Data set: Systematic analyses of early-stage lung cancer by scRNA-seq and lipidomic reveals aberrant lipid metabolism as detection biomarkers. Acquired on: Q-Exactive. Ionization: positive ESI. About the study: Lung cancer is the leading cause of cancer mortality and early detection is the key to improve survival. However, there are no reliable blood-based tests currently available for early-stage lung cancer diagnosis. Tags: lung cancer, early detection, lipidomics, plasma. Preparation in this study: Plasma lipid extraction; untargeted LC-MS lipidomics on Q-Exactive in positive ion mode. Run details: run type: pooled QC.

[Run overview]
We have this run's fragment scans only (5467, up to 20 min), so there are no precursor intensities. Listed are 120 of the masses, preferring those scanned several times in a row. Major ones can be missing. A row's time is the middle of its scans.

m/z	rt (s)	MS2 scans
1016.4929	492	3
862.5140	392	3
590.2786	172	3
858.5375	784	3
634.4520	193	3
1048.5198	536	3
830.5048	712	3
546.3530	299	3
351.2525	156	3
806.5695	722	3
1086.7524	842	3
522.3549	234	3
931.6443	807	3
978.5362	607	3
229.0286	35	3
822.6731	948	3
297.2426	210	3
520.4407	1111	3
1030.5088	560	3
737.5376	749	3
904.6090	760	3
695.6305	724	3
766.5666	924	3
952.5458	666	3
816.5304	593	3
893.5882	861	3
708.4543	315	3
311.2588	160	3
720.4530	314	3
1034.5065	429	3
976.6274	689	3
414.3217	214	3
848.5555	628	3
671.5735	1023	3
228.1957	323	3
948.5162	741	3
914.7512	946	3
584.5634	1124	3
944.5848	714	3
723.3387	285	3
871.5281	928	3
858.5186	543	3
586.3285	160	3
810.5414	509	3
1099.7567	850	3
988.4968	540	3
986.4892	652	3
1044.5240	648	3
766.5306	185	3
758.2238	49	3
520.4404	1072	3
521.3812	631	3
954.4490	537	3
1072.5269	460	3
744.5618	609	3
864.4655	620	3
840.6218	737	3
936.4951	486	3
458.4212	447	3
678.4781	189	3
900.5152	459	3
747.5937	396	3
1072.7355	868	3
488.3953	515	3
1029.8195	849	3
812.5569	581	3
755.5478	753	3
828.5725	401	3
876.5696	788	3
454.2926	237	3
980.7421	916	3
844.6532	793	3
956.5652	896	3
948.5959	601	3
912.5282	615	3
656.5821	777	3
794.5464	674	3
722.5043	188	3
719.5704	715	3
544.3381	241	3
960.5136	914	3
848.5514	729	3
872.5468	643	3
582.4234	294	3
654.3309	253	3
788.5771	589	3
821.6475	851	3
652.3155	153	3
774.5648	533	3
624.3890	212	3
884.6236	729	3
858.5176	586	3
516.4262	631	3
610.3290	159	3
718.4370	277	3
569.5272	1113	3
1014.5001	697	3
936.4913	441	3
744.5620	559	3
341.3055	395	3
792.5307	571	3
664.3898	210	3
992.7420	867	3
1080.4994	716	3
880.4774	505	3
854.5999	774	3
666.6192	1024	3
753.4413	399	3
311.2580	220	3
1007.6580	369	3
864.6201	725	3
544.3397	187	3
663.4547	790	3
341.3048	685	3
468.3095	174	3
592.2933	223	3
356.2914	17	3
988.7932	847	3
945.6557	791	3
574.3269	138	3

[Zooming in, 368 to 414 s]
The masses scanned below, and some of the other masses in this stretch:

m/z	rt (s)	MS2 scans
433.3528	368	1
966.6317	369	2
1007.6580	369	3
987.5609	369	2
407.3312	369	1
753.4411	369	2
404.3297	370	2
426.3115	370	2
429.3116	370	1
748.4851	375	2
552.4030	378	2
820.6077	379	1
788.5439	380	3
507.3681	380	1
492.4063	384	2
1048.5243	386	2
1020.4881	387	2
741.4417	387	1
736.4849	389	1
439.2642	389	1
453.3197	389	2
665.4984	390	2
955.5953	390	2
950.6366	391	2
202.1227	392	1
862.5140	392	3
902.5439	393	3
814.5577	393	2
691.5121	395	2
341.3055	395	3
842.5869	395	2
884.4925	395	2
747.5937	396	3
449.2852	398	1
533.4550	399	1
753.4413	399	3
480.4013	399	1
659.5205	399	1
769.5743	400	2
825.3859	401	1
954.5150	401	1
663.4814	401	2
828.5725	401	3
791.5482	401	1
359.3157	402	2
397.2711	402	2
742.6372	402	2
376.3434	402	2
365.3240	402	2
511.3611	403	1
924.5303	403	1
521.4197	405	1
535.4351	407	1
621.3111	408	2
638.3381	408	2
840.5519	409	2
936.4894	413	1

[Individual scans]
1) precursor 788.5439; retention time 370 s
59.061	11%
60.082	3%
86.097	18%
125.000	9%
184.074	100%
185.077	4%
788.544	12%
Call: Likely the lipid PS 36:2 (C42H78NO10P, [M+H]+). Estimated probability 0.85.
Peaks: 788.544 C42H79NO10P+ (precursor); 125.000 C2H6O4P+; 86.097 C5H12N+

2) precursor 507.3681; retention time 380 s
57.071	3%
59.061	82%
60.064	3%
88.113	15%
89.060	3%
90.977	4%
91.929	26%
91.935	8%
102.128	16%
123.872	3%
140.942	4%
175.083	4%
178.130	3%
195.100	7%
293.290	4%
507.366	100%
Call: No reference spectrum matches. No formula scored well. By mass alone: 102.128 C6H16N+, 88.113 C5H14N+, 59.061 C2H7N2+.

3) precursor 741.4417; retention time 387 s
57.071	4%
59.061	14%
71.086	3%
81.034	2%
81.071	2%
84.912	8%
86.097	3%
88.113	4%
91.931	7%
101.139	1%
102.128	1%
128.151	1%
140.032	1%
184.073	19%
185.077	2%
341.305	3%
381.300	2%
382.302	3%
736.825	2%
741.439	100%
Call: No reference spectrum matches. No formula scored well. By mass alone: 102.128 C6H16N+, 88.113 C5H14N+, 86.097 C5H12N+, 81.071 C6H9+, 71.086 C5H11+, 59.061 C2H7N2+, 57.071 C4H9+.

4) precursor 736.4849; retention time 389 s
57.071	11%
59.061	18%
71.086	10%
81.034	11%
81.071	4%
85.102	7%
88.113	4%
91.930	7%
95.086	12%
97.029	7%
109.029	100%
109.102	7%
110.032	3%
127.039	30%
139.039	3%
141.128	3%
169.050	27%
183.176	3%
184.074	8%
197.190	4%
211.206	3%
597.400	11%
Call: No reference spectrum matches. No formula scored well. By mass alone: 109.102 C8H13+, 95.086 C7H11+, 85.102 C6H13+, 71.086 C5H11+, 59.061 C2H7N2+, 57.071 C4H9+.

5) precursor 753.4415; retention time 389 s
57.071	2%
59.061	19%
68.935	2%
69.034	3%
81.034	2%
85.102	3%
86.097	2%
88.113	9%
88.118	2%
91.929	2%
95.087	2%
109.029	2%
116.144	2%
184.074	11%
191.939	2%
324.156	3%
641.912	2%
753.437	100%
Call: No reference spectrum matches. No formula scored well. By mass alone: 116.144 C7H18N+, 95.087 C7H11+, 88.113 C5H14N+, 86.097 C5H12N+, 85.102 C6H13+, 59.061 C2H7N2+, 57.071 C4H9+.

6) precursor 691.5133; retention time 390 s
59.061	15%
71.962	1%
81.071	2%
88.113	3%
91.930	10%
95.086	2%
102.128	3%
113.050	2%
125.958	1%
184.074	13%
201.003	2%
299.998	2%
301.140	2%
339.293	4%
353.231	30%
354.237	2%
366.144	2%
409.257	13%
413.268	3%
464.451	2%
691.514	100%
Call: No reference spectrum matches. No formula scored well. By mass alone: 102.128 C6H16N+, 95.086 C7H11+, 88.113 C5H14N+, 81.071 C6H9+, 59.061 C2H7N2+.

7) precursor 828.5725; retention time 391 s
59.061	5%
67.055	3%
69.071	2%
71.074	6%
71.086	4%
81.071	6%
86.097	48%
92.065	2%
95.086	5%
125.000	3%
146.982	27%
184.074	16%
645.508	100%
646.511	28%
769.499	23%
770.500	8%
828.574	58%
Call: Tentatively the lipid PC 35:1;O2 (C43H84NO10P, [M+Na]+). Estimated probability 0.58.
Peaks: 828.574 C43H84NNaO10P+ (precursor); 769.499 C40H75NaO10P+ (C3H9N lost); 146.982 C2H5NaO4P+; 95.086 C7H11+; 86.097 C5H12N+; 81.071 C6H9+; 71.086 C5H11+

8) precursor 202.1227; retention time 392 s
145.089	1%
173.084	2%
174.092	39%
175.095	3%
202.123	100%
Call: Tentatively 6-ethoxy-2,4-dimethylquinoline, CCOc1ccc2nc(C)cc(C)c2c1 (C13H15NO, [M+H]+). Estimated probability 0.67. Class: Quinolines and derivatives.
Candidates for C13H15NO [M+H]+, with the chance of each: 6-ethoxy-2,4-dimethylquinoline, CCOc1ccc2nc(C)cc(C)c2c1 (67%); other (33%)
Peaks: 202.123 C13H16NO+ (precursor); 174.092 C11H12NO+ (C2H4 lost)

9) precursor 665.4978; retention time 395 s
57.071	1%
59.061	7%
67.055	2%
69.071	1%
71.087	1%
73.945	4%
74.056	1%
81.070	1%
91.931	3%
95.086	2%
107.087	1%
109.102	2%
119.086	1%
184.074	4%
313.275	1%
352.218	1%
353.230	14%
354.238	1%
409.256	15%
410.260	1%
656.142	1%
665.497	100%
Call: Ion formula probably C37H70NaO8+. A better scan would help confirm this. Estimated probability 0.73.
Peaks: 665.497 C37H70NaO8+ (precursor); 409.256 C21H38NaO6+; 313.275 C19H37O3+; 119.086 C9H11+; 109.102 C8H13+; 107.087 C8H11+; 95.086 C7H11+; 81.070 C6H9+; 71.087 C5H11+; 69.071 C5H9+; 67.055 C5H7+; 57.071 C4H9+

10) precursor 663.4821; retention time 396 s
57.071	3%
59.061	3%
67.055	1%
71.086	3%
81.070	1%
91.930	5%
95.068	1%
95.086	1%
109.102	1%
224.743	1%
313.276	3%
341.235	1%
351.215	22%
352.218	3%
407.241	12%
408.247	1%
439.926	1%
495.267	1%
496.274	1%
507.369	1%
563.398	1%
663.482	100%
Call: Ion C37H68NaO8+, likely [M+Na]+ of C37H68O8; structure open. Estimated probability 0.87.
Peaks: 663.482 C37H68NaO8+ (precursor); 563.398 C31H56NaO7+ (C6H12O lost); 407.241 C21H36NaO6+; 313.276 C19H37O3+; 109.102 C8H13+; 95.086 C7H11+; 81.070 C6H9+; 71.086 C5H11+; 57.071 C4H9+

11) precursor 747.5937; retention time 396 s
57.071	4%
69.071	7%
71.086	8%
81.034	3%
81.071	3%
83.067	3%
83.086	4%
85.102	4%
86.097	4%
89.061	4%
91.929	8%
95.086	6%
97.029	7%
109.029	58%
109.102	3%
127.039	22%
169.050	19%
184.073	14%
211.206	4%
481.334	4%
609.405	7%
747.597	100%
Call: Tentatively the lipid PA 39:0 (C42H83O8P, [M+H]+). A better scan would help confirm this. Estimated probability 0.68.
Peaks: 747.597 C42H84O8P+ (precursor); 481.334 C24H50O7P+; 211.206 C14H27O+; 169.050 C8H9O4+; 127.039 C6H7O3+; 109.102 C8H13+; 109.029 C6H5O2+; 97.029 C5H5O2+; 95.086 C7H11+; 85.102 C6H13+; 83.086 C6H11+; 81.071 C6H9+; 81.034 C5H5O+; 71.086 C5H11+; 69.071 C5H9+; 57.071 C4H9+

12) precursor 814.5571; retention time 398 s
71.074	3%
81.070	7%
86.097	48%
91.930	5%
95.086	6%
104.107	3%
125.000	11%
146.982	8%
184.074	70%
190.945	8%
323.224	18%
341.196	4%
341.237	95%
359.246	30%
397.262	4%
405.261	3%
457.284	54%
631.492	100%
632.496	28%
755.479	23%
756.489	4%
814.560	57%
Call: Tentatively the lipid PC 34:1;O2 (C42H82NO10P, [M+Na]+). Estimated probability 0.53.
Peaks: 814.560 C42H82NNaO10P+ (precursor); 323.224 C19H31O4+; 146.982 C2H5NaO4P+; 95.086 C7H11+; 86.097 C5H12N+; 81.070 C6H9+

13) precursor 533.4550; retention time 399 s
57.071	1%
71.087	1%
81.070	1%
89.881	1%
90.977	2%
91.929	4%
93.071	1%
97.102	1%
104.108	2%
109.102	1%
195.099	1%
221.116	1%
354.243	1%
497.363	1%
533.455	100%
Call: The ion is C32H62NaO4+. Another ion of the same compound would help confirm this.

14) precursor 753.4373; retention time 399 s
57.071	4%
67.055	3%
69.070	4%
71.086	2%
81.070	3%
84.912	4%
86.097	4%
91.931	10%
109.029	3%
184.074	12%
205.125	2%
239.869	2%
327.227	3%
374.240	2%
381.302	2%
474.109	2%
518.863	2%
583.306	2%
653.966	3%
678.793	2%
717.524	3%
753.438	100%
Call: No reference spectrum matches. No formula scored well. By mass alone: 86.097 C5H12N+, 81.070 C6H9+, 71.086 C5H11+, 69.070 C5H9+, 67.055 C5H7+, 57.071 C4H9+.

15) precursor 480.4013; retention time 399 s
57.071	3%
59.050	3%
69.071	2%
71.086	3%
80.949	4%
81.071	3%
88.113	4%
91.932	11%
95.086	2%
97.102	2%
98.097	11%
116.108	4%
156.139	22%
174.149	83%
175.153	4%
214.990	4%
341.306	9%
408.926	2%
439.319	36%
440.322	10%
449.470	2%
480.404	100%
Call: Ion C27H55NNaO4+, likely [M+Na]+ of C27H55NO4; structure open. Estimated probability 0.70.
Peaks: 480.404 C27H55NNaO4+ (precursor); 341.306 C21H41O3+ (C6H14NNaO lost); 174.149 C9H20NO2+; 156.139 C9H18NO+; 116.108 C6H14NO+; 98.097 C6H12N+; 88.113 C5H14N+; 71.086 C5H11+

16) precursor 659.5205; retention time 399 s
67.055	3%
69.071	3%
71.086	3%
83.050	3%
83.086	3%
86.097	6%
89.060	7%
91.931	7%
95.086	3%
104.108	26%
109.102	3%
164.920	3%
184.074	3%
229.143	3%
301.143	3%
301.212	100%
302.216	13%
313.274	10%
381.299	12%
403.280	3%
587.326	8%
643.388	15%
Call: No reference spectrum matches. No formula scored well. By mass alone: 104.108 C5H14NO+, 89.060 C4H9O2+, 86.097 C5H12N+. Commonly read as 104.108 (choline), though other structures fit.

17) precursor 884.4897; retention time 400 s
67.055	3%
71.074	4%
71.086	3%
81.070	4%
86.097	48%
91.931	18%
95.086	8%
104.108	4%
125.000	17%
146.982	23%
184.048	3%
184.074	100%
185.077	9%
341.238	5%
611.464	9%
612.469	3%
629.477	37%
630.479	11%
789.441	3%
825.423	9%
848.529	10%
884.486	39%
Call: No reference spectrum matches. No formula scored well. By mass alone: 95.086 C7H11+, 86.097 C5H12N+.

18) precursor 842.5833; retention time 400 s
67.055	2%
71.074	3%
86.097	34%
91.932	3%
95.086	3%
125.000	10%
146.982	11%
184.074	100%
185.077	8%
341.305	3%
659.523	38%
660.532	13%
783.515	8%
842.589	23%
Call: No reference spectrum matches. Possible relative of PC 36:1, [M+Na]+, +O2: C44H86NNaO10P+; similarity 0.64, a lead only. No formula scored well. By mass alone: 86.097 C5H12N+.

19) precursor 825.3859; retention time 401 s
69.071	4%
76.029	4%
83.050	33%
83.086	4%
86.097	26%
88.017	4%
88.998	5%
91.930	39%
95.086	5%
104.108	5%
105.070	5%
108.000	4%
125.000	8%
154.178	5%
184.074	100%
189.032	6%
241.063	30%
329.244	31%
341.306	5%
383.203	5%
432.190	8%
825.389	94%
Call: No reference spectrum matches. No formula scored well. By mass alone: 105.070 C8H9+, 86.097 C5H12N+.

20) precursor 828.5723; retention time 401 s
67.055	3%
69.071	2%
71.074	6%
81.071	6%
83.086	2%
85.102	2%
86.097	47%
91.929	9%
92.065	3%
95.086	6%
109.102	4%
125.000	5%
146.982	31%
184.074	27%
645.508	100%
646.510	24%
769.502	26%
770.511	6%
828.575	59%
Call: Tentatively the lipid PC 35:1;O2 (C43H84NO10P, [M+Na]+). Estimated probability 0.58.
Peaks: 828.575 C43H84NNaO10P+ (precursor); 769.502 C40H75NaO10P+ (C3H9N lost); 146.982 C2H5NaO4P+; 109.102 C8H13+; 95.086 C7H11+; 86.097 C5H12N+; 81.071 C6H9+

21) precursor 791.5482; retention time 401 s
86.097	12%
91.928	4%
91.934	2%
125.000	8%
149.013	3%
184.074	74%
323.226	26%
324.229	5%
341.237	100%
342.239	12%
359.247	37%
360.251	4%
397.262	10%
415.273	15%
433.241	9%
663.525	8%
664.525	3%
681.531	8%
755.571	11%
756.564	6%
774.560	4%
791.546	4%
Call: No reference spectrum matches. No formula scored well. Mass differences fit HCl to 755.571. By mass alone: 86.097 C5H12N+.

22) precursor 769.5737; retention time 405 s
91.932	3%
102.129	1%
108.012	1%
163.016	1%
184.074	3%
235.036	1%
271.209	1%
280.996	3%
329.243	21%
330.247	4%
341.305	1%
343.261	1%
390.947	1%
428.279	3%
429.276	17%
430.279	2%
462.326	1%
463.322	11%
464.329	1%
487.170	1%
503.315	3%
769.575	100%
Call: Elutes with scan 11, and together they fit one molecule, C42H83O8P, as [M+H]+ there and [M+Na]+ here. So this ion is probably C42H83NaO8P+.

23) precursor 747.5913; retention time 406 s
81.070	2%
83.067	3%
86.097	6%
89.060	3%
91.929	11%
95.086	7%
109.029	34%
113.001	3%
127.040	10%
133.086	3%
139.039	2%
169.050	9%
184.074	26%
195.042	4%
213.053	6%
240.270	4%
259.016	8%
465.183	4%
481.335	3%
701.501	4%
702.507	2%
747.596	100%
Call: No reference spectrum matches. No formula scored well. By mass alone: 95.086 C7H11+, 89.060 C4H9O2+, 86.097 C5H12N+, 81.070 C6H9+.

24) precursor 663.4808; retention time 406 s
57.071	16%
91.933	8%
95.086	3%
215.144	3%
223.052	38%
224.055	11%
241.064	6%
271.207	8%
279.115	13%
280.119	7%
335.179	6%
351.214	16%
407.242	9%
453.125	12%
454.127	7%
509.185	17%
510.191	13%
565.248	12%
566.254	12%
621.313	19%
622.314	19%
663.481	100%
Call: Ion formula probably C37H68NaO8+. A better scan would help confirm this.

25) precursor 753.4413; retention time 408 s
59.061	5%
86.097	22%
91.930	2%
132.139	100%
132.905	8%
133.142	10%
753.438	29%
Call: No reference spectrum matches. No formula scored well. By mass alone: 132.139 C7H18NO+, 86.097 C5H12N+.

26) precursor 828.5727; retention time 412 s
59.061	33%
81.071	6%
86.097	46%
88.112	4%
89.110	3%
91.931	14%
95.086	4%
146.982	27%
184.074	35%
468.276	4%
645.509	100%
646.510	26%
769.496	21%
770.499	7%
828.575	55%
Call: Tentatively the lipid PC 35:1;O2 (C43H84NO10P, [M+Na]+). Estimated probability 0.58.
Peaks: 828.575 C43H84NNaO10P+ (precursor); 468.276 C21H43NO8P+; 146.982 C2H5NaO4P+; 88.112 C5H14N+; 86.097 C5H12N+; 81.071 C6H9+

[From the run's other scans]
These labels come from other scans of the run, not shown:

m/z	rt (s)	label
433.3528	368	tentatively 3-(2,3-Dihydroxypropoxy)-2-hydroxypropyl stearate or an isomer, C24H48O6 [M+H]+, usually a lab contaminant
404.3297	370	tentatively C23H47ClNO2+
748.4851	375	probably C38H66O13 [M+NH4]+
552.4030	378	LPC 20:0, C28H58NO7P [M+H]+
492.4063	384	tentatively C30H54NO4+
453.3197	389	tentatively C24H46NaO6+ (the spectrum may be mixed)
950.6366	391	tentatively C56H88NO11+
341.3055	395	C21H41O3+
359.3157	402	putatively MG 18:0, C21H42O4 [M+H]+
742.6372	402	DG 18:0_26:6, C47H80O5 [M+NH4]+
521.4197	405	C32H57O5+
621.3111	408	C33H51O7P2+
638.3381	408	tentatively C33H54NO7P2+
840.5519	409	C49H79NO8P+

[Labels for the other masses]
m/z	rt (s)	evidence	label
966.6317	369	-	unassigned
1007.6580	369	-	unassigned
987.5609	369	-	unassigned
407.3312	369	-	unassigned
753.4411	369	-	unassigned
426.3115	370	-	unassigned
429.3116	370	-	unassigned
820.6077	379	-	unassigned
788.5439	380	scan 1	likely PS 36:2, C42H78NO10P [M+H]+
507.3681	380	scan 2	unassigned
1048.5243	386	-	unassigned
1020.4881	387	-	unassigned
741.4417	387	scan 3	unassigned
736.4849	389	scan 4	unassigned
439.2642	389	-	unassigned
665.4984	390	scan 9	tentatively C37H70NaO8+
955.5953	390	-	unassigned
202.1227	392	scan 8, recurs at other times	tentatively 6-ethoxy-2,4-dimethylquinoline, C13H15NO [M+H]+ (perhaps background, or a peak's tail)
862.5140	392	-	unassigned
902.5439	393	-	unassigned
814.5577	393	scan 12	tentatively PC 34:1;O2, C42H82NO10P [M+Na]+
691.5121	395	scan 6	unassigned
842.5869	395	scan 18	unassigned
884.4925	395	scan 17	unassigned
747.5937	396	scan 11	tentatively PA 39:0, C42H83O8P [M+H]+
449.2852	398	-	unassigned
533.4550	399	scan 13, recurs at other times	probably C32H62NaO4+ (perhaps background, or a peak's tail)
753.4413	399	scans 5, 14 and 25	unassigned
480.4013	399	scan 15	probably C27H55NO4 [M+Na]+
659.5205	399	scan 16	unassigned
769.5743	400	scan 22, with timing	tentatively C42H83NaO8P+, though it may just be [M+2Na-H]+ of the molecule that gives 742.6372 (DG 18:0_26:6)
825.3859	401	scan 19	unassigned
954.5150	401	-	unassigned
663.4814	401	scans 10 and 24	probably C37H68O8 [M+Na]+
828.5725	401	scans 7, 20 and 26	tentatively PC 35:1;O2, C43H84NO10P [M+Na]+
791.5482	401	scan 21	unassigned
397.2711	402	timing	probably [M+K]+ of the molecule that gives 359.3157 (putatively MG 18:0)
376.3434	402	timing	probably [M+NH4]+ of the molecule that gives 359.3157 (putatively MG 18:0)
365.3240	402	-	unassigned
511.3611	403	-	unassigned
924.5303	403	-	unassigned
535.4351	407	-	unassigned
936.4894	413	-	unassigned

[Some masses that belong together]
- At 402 s, 3 masses probably come from one molecule, putatively MG 18:0 (C21H42O4): 359.3157 [M+H]+, 376.3434 [M+NH4]+ and 397.2711 [M+K]+.